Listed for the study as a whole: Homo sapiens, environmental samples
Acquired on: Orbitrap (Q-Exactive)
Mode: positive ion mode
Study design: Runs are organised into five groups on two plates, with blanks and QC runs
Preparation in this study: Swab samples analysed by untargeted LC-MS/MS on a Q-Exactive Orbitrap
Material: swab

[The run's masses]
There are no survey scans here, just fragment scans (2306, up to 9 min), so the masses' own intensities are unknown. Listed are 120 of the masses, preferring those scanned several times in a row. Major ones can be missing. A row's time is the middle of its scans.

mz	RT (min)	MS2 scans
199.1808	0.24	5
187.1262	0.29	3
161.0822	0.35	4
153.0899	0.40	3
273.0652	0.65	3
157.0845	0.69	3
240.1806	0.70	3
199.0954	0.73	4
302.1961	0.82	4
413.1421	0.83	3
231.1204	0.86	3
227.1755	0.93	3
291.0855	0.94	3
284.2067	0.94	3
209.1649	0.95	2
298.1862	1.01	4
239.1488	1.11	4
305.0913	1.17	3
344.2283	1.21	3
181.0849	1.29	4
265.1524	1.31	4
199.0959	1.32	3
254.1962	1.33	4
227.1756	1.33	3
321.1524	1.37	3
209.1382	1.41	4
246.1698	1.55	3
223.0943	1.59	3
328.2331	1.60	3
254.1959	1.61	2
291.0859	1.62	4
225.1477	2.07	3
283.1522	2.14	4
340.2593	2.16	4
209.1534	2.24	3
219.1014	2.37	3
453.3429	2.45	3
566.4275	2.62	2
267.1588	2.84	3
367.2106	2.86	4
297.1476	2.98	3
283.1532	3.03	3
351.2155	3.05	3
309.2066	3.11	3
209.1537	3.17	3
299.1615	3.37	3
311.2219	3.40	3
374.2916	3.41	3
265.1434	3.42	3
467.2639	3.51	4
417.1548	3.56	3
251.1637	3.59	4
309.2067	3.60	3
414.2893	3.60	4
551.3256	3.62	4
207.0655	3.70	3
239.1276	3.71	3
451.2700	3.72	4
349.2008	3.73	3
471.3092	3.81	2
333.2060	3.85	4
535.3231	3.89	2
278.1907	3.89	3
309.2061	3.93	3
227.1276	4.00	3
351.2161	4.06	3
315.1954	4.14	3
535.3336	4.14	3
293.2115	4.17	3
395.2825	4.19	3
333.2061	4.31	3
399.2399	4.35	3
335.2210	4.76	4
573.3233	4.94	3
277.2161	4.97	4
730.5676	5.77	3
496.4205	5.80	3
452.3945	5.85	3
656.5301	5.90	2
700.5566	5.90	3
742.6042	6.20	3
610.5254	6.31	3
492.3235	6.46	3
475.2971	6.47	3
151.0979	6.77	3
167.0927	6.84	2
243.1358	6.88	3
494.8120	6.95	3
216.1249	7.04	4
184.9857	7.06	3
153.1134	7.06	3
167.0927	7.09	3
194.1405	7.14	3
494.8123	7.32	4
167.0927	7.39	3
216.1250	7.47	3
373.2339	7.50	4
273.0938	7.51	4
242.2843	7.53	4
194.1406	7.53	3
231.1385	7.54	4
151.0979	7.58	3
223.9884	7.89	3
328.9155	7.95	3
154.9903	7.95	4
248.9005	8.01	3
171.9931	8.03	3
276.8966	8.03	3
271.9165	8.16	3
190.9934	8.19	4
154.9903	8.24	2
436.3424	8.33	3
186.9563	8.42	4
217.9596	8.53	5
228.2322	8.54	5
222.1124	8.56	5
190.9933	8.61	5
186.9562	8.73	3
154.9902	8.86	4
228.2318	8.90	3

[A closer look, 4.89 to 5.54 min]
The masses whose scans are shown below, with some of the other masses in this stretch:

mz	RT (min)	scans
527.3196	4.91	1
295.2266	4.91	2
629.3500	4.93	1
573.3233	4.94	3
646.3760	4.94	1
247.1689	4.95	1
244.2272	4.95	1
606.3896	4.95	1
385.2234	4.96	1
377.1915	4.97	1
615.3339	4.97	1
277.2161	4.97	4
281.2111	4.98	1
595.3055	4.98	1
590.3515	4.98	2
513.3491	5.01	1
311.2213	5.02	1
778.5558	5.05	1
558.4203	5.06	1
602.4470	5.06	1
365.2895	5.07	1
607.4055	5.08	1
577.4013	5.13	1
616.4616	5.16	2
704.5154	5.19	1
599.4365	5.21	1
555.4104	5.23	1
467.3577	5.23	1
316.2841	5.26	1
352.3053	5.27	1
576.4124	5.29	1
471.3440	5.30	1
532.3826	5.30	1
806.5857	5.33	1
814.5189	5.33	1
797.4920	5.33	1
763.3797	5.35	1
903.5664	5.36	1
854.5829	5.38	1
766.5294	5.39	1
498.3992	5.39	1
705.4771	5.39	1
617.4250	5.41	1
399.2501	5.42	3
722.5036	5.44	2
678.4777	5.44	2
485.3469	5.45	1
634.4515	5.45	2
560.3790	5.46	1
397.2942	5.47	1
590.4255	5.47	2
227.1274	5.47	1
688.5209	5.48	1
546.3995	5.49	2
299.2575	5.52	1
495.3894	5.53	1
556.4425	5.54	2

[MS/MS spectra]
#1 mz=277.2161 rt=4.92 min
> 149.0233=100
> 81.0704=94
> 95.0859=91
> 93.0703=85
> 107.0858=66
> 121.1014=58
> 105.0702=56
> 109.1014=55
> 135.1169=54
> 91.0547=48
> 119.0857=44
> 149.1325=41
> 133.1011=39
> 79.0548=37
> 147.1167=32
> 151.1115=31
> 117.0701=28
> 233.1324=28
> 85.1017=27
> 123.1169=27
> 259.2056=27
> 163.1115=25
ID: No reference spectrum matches. Formula: undetermined. Mass differences fit H2O to 259.2056. By mass alone: 149.1325 C11H17+, 147.1167 C11H15+, 135.1169 C10H15+, 123.1169 C9H15+, 121.1014 C9H13+, 119.0857 C9H11+, 117.0701 C9H9+, 109.1014 C8H13+, 107.0858 C8H11+, 105.0702 C8H9+, 95.0859 C7H11+, 93.0703 C7H9+, 91.0547 C7H7+, 85.1017 C6H13+, 81.0704 C6H9+, 79.0548 C6H7+.

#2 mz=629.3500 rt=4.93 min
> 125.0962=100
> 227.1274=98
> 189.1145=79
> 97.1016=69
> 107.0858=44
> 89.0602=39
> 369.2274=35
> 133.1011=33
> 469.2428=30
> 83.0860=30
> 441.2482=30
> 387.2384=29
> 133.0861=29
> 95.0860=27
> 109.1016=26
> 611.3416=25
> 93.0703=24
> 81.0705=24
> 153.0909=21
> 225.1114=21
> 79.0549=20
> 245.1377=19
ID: Tentative composition C32H53O12+. This scan alone may not settle the call. Estimated probability 0.52.
Annotated peaks: m/z 79.0549 C6H7+; m/z 81.0705 C6H9+; m/z 83.0860 C6H11+; m/z 89.0602 C4H9O2+; m/z 93.0703 C7H9+; m/z 95.0860 C7H11+; m/z 97.1016 C7H13+; m/z 107.0858 C8H11+; m/z 109.1016 C8H13+; m/z 125.0962 C8H13O+; m/z 153.0909 C9H13O2+; m/z 225.1114 C12H17O4+; m/z 227.1274 C12H19O4+; m/z 245.1377 C12H21O5+; m/z 369.2274 C20H33O6+; m/z 387.2384 C20H35O7+; m/z 441.2482 C23H37O8+; m/z 469.2428 C24H37O9+; m/z 611.3416 C32H51O11+

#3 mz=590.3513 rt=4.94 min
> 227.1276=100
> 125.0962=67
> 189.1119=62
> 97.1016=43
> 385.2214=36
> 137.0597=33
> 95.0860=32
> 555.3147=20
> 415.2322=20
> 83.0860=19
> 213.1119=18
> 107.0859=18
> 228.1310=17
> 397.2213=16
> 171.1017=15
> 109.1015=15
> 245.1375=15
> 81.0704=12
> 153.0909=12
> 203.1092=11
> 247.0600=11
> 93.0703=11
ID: Tentative composition C29H52NO11+.
Annotated peaks: m/z 81.0704 C6H9+; m/z 83.0860 C6H11+; m/z 93.0703 C7H9+; m/z 95.0860 C7H11+; m/z 97.1016 C7H13+; m/z 107.0859 C8H11+; m/z 109.1015 C8H13+; m/z 125.0962 C8H13O+; m/z 137.0597 C8H9O2+; m/z 153.0909 C9H13O2+; m/z 171.1017 C9H15O3+; m/z 189.1119 C9H17O4+; m/z 213.1119 C11H17O4+; m/z 227.1276 C12H19O4+; m/z 245.1375 C12H21O5+; m/z 247.0600 C13H11O5+; m/z 385.2214 C20H33O7+; m/z 397.2213 C21H33O7+; m/z 415.2322 C21H35O8+; m/z 555.3147 C29H47O10+

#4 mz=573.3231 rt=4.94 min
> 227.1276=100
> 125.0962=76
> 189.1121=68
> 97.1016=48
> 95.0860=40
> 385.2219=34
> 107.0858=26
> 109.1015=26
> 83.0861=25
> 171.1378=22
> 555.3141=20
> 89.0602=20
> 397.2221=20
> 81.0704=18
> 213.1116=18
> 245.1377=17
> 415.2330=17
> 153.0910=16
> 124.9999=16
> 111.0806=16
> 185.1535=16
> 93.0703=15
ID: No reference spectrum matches. Ranked ion formulas (unconfirmed): C27H50NaO11+, score 0.40. Mass differences fit H2O to 555.3141. By mass alone: 111.0806 C7H11O+, 109.1015 C8H13+, 107.0858 C8H11+, 97.1016 C7H13+, 95.0860 C7H11+, 93.0703 C7H9+, 89.0602 C4H9O2+, 83.0861 C6H11+, 81.0704 C6H9+.

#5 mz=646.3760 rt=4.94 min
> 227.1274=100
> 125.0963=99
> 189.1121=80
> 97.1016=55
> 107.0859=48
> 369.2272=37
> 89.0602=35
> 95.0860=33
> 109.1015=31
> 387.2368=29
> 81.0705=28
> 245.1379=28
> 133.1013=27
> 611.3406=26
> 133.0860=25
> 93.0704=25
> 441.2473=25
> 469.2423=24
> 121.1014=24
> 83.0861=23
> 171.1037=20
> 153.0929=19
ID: Tentative composition C32H56NO12+. This ion alone may not settle the call. Estimated probability 0.53.
Annotated peaks: m/z 81.0705 C6H9+; m/z 83.0861 C6H11+; m/z 89.0602 C4H9O2+; m/z 93.0704 C7H9+; m/z 95.0860 C7H11+; m/z 97.1016 C7H13+; m/z 107.0859 C8H11+; m/z 109.1015 C8H13+; m/z 121.1014 C9H13+; m/z 125.0963 C8H13O+; m/z 171.1037 C12H13N+•; m/z 189.1121 C9H17O4+; m/z 227.1274 C12H19O4+; m/z 245.1379 C12H21O5+; m/z 369.2272 C20H33O6+; m/z 387.2368 C20H35O7+; m/z 441.2473 C23H37O8+; m/z 469.2423 C24H37O9+; m/z 611.3406 C32H51O11+

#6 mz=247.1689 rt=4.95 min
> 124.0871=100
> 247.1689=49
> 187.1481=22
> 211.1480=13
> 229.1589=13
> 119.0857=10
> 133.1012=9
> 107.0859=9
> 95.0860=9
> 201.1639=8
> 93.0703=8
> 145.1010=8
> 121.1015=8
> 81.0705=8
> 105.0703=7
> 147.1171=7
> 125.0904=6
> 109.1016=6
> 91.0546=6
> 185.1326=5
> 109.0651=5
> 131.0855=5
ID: Composition C16H23O2+; not identified further.

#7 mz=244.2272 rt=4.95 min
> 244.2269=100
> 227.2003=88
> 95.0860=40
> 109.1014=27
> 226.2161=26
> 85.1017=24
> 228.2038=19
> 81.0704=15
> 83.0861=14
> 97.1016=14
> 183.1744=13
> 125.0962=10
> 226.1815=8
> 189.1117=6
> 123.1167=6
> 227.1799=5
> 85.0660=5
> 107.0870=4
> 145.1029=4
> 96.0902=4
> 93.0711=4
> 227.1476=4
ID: [M+H]+ of C14H29NO2; a weak lead is N-lauroylethanolamine, CCCCCCCCCCCC(=O)NCCO or something close to it. Estimated probability 0.51. Likely class: Organonitrogen compounds.
Annotated peaks: m/z 81.0704 C6H9+; m/z 83.0861 C6H11+; m/z 85.1017 C6H13+; m/z 95.0860 C7H11+; m/z 97.1016 C7H13+; m/z 109.1014 C8H13+; m/z 123.1167 C9H15+; m/z 125.0962 C8H13O+; m/z 183.1744 C12H23O+; m/z 226.2161 C14H28NO+; m/z 227.2003 C14H27O2+; m/z 244.2269 C14H30NO2+ (precursor)

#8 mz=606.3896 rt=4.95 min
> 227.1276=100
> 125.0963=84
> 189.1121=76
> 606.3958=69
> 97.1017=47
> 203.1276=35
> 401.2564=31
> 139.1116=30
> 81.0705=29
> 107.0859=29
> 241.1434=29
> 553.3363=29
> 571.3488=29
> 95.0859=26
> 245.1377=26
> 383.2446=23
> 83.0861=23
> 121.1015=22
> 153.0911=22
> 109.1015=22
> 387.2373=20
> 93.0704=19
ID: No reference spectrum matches. Formula: undetermined. By mass alone: 121.1015 C9H13+, 109.1015 C8H13+, 107.0859 C8H11+, 97.1017 C7H13+, 95.0859 C7H11+, 93.0704 C7H9+, 83.0861 C6H11+, 81.0705 C6H9+.

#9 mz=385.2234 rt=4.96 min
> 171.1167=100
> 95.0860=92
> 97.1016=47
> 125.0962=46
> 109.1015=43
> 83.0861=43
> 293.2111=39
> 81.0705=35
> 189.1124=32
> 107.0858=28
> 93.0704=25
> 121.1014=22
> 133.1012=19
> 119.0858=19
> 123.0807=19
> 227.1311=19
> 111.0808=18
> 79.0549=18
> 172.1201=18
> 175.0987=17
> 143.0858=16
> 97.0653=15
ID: Tentative composition C20H33O7+. This scan alone may not settle the call. Estimated probability 0.65.
Annotated peaks: m/z 79.0549 C6H7+; m/z 81.0705 C6H9+; m/z 83.0861 C6H11+; m/z 93.0704 C7H9+; m/z 95.0860 C7H11+; m/z 97.0653 C6H9O+; m/z 97.1016 C7H13+; m/z 107.0858 C8H11+; m/z 109.1015 C8H13+; m/z 111.0808 C7H11O+; m/z 119.0858 C9H11+; m/z 121.1014 C9H13+; m/z 123.0807 C8H11O+; m/z 125.0962 C8H13O+; m/z 143.0858 C11H11+; m/z 171.1167 C13H15+; m/z 189.1124 C9H17O4+; m/z 293.2111 C18H29O3+

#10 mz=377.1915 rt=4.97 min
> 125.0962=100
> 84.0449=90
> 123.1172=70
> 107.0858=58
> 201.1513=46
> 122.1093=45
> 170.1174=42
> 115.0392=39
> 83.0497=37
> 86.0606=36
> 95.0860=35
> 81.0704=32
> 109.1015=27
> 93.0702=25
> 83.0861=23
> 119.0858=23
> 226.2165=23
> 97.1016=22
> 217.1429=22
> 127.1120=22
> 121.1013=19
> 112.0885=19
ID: Tentative composition C19H30NaO6+. This ion alone may not settle the call. Estimated probability 0.69.
Annotated peaks: m/z 81.0704 C6H9+; m/z 83.0497 C5H7O+; m/z 83.0861 C6H11+; m/z 93.0702 C7H9+; m/z 95.0860 C7H11+; m/z 97.1016 C7H13+; m/z 107.0858 C8H11+; m/z 109.1015 C8H13+; m/z 115.0392 C5H7O3+; m/z 119.0858 C9H11+; m/z 121.1013 C9H13+; m/z 123.1172 C9H15+; m/z 125.0962 C8H13O+; m/z 127.1120 C8H15O+; m/z 217.1429 C11H21O4+

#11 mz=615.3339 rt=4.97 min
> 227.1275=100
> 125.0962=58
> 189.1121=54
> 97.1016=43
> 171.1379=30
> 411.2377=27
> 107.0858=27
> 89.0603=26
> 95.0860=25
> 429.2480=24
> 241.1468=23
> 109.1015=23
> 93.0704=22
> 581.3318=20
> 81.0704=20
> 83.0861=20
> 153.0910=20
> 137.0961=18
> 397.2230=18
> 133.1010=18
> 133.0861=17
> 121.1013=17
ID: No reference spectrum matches. Ranked ion formulas (unconfirmed): C31H51O12+, score 0.08. By mass alone: 121.1013 C9H13+, 109.1015 C8H13+, 107.0858 C8H11+, 97.1016 C7H13+, 95.0860 C7H11+, 93.0704 C7H9+, 89.0603 C4H9O2+, 83.0861 C6H11+, 81.0704 C6H9+.

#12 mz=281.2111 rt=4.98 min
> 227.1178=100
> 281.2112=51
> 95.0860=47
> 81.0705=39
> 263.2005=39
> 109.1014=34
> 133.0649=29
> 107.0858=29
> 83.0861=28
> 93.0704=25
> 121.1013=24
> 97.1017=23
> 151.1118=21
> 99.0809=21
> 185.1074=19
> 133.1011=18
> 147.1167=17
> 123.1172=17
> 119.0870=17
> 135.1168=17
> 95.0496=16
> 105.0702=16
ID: C17H29O3+; most likely C17H28O3 as [M+H]+. No structure assigned. Estimated probability 0.94.
Annotated peaks: m/z 81.0705 C6H9+; m/z 83.0861 C6H11+; m/z 93.0704 C7H9+; m/z 95.0496 C6H7O+; m/z 95.0860 C7H11+; m/z 97.1017 C7H13+; m/z 99.0809 C6H11O+; m/z 105.0702 C8H9+; m/z 107.0858 C8H11+; m/z 109.1014 C8H13+; m/z 121.1013 C9H13+; m/z 123.1172 C9H15+; m/z 133.0649 C9H9O+; m/z 135.1168 C10H15+; m/z 147.1167 C11H15+; m/z 151.1118 C10H15O+; m/z 263.2005 C17H27O2+; m/z 281.2112 C17H29O3+ (precursor)

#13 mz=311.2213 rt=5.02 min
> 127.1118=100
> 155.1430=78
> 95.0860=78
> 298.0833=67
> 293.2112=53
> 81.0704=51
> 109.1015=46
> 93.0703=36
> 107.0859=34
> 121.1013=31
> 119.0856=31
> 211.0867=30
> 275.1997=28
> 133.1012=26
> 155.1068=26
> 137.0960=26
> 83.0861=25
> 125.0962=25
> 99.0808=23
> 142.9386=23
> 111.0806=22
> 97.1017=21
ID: Composition C18H31O4+; not identified further. Estimated probability 1.00.
Annotated peaks: m/z 81.0704 C6H9+; m/z 83.0861 C6H11+; m/z 93.0703 C7H9+; m/z 95.0860 C7H11+; m/z 97.1017 C7H13+; m/z 99.0808 C6H11O+; m/z 107.0859 C8H11+; m/z 109.1015 C8H13+; m/z 111.0806 C7H11O+; m/z 119.0856 C9H11+; m/z 121.1013 C9H13+; m/z 125.0962 C8H13O+; m/z 127.1118 C8H15O+; m/z 137.0960 C9H13O+; m/z 155.1068 C9H15O2+; m/z 155.1430 C10H19O+; m/z 275.1997 C18H27O2+; m/z 293.2112 C18H29O3+

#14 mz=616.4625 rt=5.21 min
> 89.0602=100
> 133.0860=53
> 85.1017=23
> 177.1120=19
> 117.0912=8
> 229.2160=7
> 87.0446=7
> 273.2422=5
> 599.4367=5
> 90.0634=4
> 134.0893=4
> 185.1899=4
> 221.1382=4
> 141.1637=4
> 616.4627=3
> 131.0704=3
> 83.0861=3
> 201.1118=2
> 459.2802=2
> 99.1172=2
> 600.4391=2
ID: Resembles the [M+NH4]+ spectrum of Polidocanol (CCCCCCCCCCCCOCCOCCOCCOCCOCCOCCOCCOCCOCCO, m/z 600.4681); the precursor differs by +O. (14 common, 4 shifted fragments) Likely C30H62O11, observed as [M+NH4]+. Likely change: an extra oxygen (hydroxylated or oxidized form). Treat the relationship as a lead only.
Annotated peaks: m/z 83.0861 C6H11+; m/z 85.1017 C6H13+; m/z 87.0446 C4H7O2+; m/z 89.0602 C4H9O2+; m/z 99.1172 C7H15+; m/z 117.0912 C6H13O2+; m/z 131.0704 C6H11O3+; m/z 177.1120 C8H17O4+; m/z 185.1899 C12H25O+; m/z 221.1382 C10H21O5+; m/z 229.2160 C14H29O2+; m/z 273.2422 C16H33O3+; m/z 599.4367 C30H63O11+; m/z 616.4627 C30H66NO11+ (precursor)

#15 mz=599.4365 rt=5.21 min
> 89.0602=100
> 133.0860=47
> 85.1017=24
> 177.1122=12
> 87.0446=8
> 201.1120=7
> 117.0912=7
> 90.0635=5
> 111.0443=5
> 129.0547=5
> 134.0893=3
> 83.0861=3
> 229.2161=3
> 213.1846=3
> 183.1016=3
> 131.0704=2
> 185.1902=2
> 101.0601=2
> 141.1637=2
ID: Appears at about the same time as scan 14, and together they fit one molecule, C30H62O11, as [M+NH4]+ there and [M+H]+ here. [M+H]+ of C30H62O11; a weak lead is CCCCCCCCCCOCCOCCOCCOCCOCCOCCOCCOCCOCCOCCO or something close to it. Estimated probability 0.57. Likely class: Organooxygen compounds.
Annotated peaks: m/z 85.1017 C6H13+; m/z 87.0446 C4H7O2+; m/z 89.0602 C4H9O2+; m/z 111.0443 C6H7O2+; m/z 117.0912 C6H13O2+; m/z 129.0547 C6H9O3+; m/z 177.1122 C8H17O4+; m/z 201.1120 C10H17O4+

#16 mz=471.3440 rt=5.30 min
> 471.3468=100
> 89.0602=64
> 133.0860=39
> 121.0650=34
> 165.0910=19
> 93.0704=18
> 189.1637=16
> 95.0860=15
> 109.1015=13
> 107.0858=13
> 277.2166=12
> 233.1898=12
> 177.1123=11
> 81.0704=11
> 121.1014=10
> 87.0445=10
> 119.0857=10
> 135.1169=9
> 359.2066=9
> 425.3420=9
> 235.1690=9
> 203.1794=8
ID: Tentative composition C30H47O4+. Estimated probability 0.87.
Annotated peaks: m/z 81.0704 C6H9+; m/z 87.0445 C4H7O2+; m/z 93.0704 C7H9+; m/z 95.0860 C7H11+; m/z 107.0858 C8H11+; m/z 109.1015 C8H13+; m/z 119.0857 C9H11+; m/z 121.0650 C8H9O+; m/z 121.1014 C9H13+; m/z 135.1169 C10H15+; m/z 165.0910 C10H13O2+; m/z 189.1637 C14H21+; m/z 203.1794 C15H23+; m/z 233.1898 C16H25O+; m/z 235.1690 C15H23O2+; m/z 277.2166 C18H29O2+; m/z 425.3420 C29H45O2+; m/z 471.3468 C30H47O4+ (precursor)
Candidates for C30H46O4 [M+H]+, with the chance of each: enoxolone, CC1(C(=O)O)CCC2(C)CCC3(C)C(=CC(=O)C4C5(C)CCC(O)C(C)(C)C5CCC43C)C2C1, p=0.10; none of these, p=0.90

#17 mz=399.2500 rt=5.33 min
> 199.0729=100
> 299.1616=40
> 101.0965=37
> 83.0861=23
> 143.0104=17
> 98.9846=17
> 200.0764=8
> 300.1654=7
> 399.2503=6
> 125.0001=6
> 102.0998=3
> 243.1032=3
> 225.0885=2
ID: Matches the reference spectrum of Tri(butoxyethyl)phosphate. Formula C18H39O7P, ion [M+H]+, structure O(CCOCCCC)P(=O)(OCCOCCCC)OCCOCCCC. Stereochemistry is not determined. Belongs to Organic phosphoric acids and derivatives.
Annotated peaks: m/z 83.0861 C6H11+; m/z 98.9846 H4O4P+; m/z 101.0965 C6H13O+ (piece *CCOCCCC); m/z 125.0001 C2H6O4P+; m/z 143.0104 C2H8O5P+; m/z 199.0729 C6H16O5P+; m/z 225.0885 C8H18O5P+; m/z 299.1616 C12H28O6P+ (piece *OP(=O)(OCCOCCCC)OCCOCCCC); m/z 399.2503 C18H40O7P+ (precursor)

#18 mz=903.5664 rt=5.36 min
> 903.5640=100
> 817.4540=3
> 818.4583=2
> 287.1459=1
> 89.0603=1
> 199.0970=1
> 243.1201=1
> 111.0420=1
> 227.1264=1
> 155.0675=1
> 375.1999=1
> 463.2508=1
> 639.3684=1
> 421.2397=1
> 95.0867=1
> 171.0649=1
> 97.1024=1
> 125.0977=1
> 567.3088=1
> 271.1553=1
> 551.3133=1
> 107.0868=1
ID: [M+Na]+ of C45H84O16; a weak lead is CCCCCCCCCc1ccc(OCCOCCOCCOCCOCCOCCOCCOCCOCCOCCOCCOCCOCCOCCOCCO)cc1 or something close to it. This ion alone may not settle the call. Estimated probability 0.51.
Annotated peaks: m/z 89.0603 C4H9O2+; m/z 111.0420 C4H8NaO2+; m/z 155.0675 C6H12NaO3+; m/z 171.0649 C8H11O4+; m/z 199.0970 C10H15O4+; m/z 227.1264 C10H20NaO4+; m/z 243.1201 C10H20NaO5+; m/z 271.1553 C14H23O5+; m/z 287.1459 C12H24NaO6+; m/z 817.4540 C39H70NaO16+; m/z 903.5640 C45H84NaO16+ (precursor)

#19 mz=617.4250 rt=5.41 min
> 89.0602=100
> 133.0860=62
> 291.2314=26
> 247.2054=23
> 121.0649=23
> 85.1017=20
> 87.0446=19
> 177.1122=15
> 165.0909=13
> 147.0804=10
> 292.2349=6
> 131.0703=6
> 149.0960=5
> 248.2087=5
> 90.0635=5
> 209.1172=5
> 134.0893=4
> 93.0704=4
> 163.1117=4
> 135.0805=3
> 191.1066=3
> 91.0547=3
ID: Nonoxynol-9, CCCCCCCCCc1ccc(OCCOCCOCCOCCOCCOCCOCCOCCOCCO)cc1 or a close isomer (C33H60O10, [M+H]+). Estimated probability 0.91. Likely class: Phenol ethers.
Annotated peaks: m/z 85.1017 C6H13+; m/z 87.0446 C4H7O2+; m/z 89.0602 C4H9O2+; m/z 121.0649 C8H9O+; m/z 131.0703 C6H11O3+; m/z 147.0804 C10H11O+; m/z 149.0960 C10H13O+; m/z 165.0909 C10H13O2+; m/z 177.1122 C8H17O4+; m/z 209.1172 C12H17O3+; m/z 247.2054 C17H27O+; m/z 291.2314 C19H31O2+
Candidates for C33H60O10 [M+H]+, with the chance of each: Nonoxynol-9, CCCCCCCCCc1ccc(OCCOCCOCCOCCOCCOCCOCCOCCOCCO)cc1, p=0.38; CCC(C)CC(C)(CC)c1ccc(OCCOCCOCCOCCOCCOCCOCCOCCOCCO)cc1, p=0.13; CCC(C)CCC(CC)c1ccc(OCCOCCOCCOCCOCCOCCOCCOCCOCCO)cc1, p=0.09; CCCCCCC(C)(C)c1ccc(OCCOCCOCCOCCOCCOCCOCCOCCOCCO)cc1, p=0.06; none of these, p=0.34

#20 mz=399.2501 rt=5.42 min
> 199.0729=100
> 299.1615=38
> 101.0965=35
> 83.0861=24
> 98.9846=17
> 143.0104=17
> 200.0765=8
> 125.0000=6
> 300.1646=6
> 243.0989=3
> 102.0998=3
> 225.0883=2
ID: Tri(butoxyethyl)phosphate, C18H39O7P, [M+H]+, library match (level 2). SMILES CCCCOCCOP(=O)(OCCOCCCC)OCCOCCCC. Class: Organic acids and derivatives / Organic phosphoric acids and derivatives.
Annotated peaks: m/z 83.0861 C6H11+; m/z 98.9846 H4O4P+; m/z 101.0965 C6H13O+ (piece *CCOCCCC); m/z 125.0000 C2H6O4P+; m/z 143.0104 C2H8O5P+; m/z 199.0729 C6H16O5P+; m/z 225.0883 C8H18O5P+; m/z 243.0989 C8H20O6P+; m/z 299.1615 C12H28O6P+ (piece *OP(=O)(OCCOCCCC)OCCOCCCC)

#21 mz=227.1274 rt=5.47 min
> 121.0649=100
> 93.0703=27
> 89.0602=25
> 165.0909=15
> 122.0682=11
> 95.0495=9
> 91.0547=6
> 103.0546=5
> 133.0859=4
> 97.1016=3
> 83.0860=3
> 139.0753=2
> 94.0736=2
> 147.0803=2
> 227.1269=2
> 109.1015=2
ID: Tentative composition C12H19O4+. Possibly formed in the source. Estimated probability 0.82.
Annotated peaks: m/z 89.0602 C4H9O2+; m/z 91.0547 C7H7+; m/z 93.0703 C7H9+; m/z 95.0495 C6H7O+; m/z 103.0546 C8H7+; m/z 121.0649 C8H9O+; m/z 165.0909 C10H13O2+; m/z 227.1269 C12H19O4+ (precursor)

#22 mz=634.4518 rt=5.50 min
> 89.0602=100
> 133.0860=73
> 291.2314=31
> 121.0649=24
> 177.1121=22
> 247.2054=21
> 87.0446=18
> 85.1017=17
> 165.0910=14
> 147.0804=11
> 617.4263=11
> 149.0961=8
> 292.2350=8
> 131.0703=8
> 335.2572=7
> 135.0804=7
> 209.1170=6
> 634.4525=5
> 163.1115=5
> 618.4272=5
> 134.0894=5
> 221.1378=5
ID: Comes out with scan 19, and the two masses fit one molecule, C33H60O10, as [M+H]+ there and [M+NH4]+ here. [M+NH4]+, C33H60O10, CCCCCCCCCc1ccc(OCCOCCOCCOCCOCCOCCOCCOCCOCCO)cc1, Nonoxynol-9 [level 2] Regioisomers cannot be ruled out by MS2.
Annotated peaks: m/z 85.1017 C6H13+ (piece *CCCCCC); m/z 87.0446 C4H7O2+; m/z 89.0602 C4H9O2+ (piece *CCOCCO); m/z 121.0649 C8H9O+; m/z 131.0703 C6H11O3+; m/z 135.0804 C9H11O+; m/z 147.0804 C10H11O+; m/z 149.0961 C10H13O+; m/z 163.1115 C11H15O+; m/z 165.0910 C10H13O2+; m/z 177.1121 C8H17O4+ (piece *CCOCCOCCOCCO); m/z 209.1170 C12H17O3+; m/z 221.1378 C10H21O5+ (piece *CCOCCOCCOCCOCCO); m/z 247.2054 C17H27O+ (piece *CCOc1ccc(CCCCCCCCC)cc1); m/z 291.2314 C19H31O2+ (piece *CCOCCOc1ccc(CCCCCCCCC)cc1); m/z 335.2572 C21H35O3+ (piece *CCOCCOCCOc1ccc(CCCCCCCCC)cc1); m/z 617.4263 C33H61O10+; m/z 634.4525 C33H64NO10+ (precursor)

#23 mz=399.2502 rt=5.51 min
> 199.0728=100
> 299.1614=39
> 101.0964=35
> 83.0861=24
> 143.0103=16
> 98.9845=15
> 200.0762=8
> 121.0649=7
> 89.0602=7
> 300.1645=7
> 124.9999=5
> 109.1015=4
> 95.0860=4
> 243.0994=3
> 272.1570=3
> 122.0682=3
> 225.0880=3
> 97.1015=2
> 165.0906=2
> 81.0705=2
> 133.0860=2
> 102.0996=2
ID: [M+H]+ of C18H39O7P. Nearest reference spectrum Tri(butoxyethyl)phosphate, CCCCOCCOP(=O)(OCCOCCCC)OCCOCCCC; the fit is partial, so an isomer is as likely. Class: Organic phosphoric acids and derivatives.
Annotated peaks: m/z 83.0861 C6H11+; m/z 98.9845 H4O4P+; m/z 101.0964 C6H13O+; m/z 124.9999 C2H6O4P+; m/z 143.0103 C2H8O5P+; m/z 199.0728 C6H16O5P+; m/z 225.0880 C8H18O5P+; m/z 243.0994 C8H20O6P+; m/z 299.1614 C12H28O6P+

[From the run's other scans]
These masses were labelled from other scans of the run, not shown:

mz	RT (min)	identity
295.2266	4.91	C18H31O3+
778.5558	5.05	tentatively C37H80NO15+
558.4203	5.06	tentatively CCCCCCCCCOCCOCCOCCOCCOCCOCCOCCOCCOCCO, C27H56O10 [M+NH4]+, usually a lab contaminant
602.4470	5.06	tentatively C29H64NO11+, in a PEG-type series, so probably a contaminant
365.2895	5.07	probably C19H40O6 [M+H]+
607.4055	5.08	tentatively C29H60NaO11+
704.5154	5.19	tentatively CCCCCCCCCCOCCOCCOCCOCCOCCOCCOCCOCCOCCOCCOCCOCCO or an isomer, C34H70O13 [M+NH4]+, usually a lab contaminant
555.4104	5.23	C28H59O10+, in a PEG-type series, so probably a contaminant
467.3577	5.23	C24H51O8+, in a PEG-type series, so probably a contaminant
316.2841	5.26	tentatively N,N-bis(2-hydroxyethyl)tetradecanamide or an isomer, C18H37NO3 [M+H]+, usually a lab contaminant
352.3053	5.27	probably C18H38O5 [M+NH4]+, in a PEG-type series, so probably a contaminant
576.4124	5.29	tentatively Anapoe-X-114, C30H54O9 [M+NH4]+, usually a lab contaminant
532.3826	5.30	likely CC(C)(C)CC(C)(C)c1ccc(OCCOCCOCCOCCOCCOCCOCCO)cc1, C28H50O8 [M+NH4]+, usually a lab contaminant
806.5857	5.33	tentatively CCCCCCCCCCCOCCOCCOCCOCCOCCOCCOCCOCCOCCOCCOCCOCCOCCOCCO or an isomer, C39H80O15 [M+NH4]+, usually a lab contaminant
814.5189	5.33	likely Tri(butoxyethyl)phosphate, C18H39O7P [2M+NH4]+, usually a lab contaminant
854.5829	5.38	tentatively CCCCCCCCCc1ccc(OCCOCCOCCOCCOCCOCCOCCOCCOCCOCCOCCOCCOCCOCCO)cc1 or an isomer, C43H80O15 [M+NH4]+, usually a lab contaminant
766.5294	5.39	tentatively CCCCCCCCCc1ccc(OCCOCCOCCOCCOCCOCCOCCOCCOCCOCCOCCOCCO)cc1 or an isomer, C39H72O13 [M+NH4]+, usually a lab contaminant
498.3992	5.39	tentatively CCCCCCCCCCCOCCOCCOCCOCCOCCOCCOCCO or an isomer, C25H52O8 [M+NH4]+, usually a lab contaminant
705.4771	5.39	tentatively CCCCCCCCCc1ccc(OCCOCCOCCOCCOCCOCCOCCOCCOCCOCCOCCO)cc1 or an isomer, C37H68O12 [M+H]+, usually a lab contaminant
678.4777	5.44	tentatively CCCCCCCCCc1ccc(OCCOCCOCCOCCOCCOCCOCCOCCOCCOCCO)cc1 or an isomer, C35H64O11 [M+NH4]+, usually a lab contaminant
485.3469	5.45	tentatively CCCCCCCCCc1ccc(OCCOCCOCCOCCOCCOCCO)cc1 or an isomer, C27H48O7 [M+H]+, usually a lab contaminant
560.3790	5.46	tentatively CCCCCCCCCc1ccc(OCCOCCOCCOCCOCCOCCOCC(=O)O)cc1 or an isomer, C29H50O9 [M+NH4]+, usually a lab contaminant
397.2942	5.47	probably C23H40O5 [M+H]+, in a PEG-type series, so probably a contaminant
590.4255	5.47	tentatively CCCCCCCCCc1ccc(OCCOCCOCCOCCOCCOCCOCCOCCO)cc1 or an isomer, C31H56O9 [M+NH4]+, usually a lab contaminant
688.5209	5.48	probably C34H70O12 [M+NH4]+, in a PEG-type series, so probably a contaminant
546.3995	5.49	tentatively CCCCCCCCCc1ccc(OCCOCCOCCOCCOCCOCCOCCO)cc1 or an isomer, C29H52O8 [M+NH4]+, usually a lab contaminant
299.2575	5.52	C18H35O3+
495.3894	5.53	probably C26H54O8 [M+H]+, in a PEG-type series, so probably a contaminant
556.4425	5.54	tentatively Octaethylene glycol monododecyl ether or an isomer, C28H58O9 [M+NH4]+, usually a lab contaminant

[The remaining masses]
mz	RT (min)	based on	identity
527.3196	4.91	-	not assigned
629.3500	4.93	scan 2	tentatively C32H53O12+
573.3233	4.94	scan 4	not assigned
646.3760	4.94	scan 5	tentatively C32H56NO12+
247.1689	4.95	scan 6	probably C16H23O2+
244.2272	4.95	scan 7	tentatively N-lauroylethanolamine or an isomer, C14H29NO2 [M+H]+
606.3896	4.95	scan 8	not assigned
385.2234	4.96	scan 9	tentatively C20H33O7+
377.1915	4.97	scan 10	tentatively C19H30NaO6+
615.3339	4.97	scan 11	not assigned
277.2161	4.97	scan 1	not assigned
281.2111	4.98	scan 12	probably C17H28O3 [M+H]+
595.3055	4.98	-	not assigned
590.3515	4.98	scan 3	tentatively C29H52NO11+
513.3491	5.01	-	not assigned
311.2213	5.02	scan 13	C18H31O4+
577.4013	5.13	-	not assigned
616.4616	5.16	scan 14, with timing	probably [M+NH4]+ of the molecule that gives 599.4365 (tentatively CCCCCCCCCCOCCOCCOCCOCCOCCOCCOCCOCCOCCOCCO or an isomer), usually a lab contaminant
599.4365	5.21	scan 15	tentatively CCCCCCCCCCOCCOCCOCCOCCOCCOCCOCCOCCOCCOCCO or an isomer, C30H62O11 [M+H]+, usually a lab contaminant
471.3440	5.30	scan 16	tentatively C30H47O4+
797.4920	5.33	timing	probably [2M+H]+ of the molecule that gives 814.5189 (likely Tri(butoxyethyl)phosphate), usually a lab contaminant
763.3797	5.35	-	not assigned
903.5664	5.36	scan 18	tentatively CCCCCCCCCc1ccc(OCCOCCOCCOCCOCCOCCOCCOCCOCCOCCOCCOCCOCCOCCOCCO)cc1 or an isomer, C45H84O16 [M+Na]+, usually a lab contaminant
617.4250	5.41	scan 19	Nonoxynol-9 or an isomer, C33H60O10 [M+H]+, usually a lab contaminant
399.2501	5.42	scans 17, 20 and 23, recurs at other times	putatively Tri(butoxyethyl)phosphate, C18H39O7P [M+H]+, usually a lab contaminant (perhaps background, or a peak's tail)
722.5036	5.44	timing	probably [M+NH4]+ of the molecule that gives 705.4771 (C37H68O12), usually a lab contaminant
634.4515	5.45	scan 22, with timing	probably [M+NH4]+ of the molecule that gives 617.4250 (Nonoxynol-9 or an isomer), usually a lab contaminant
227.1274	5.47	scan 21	tentatively C12H19O4+

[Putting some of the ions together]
- At 5.21 min, 2 masses probably come from one molecule, tentatively CCCCCCCCCCOCCOCCOCCOCCOCCOCCOCCOCCOCCOCCO or an isomer (C30H62O11), usually a lab contaminant: 599.4365 [M+H]+ and 616.4616 [M+NH4]+.
- At 5.33 min, 2 masses probably come from one molecule, likely Tri(butoxyethyl)phosphate (C18H39O7P), usually a lab contaminant: 814.5189 [2M+NH4]+ and 797.4920 [2M+H]+.
- At 5.39 min, 2 masses probably come from one molecule, tentatively CCCCCCCCCc1ccc(OCCOCCOCCOCCOCCOCCOCCOCCOCCOCCOCCO)cc1 or an isomer (C37H68O12), usually a lab contaminant: 705.4771 [M+H]+ and 722.5036 [M+NH4]+.
- At 5.41 min, 2 masses probably come from one molecule, Nonoxynol-9 or an isomer (C33H60O10), usually a lab contaminant: 617.4250 [M+H]+ and 634.4515 [M+NH4]+.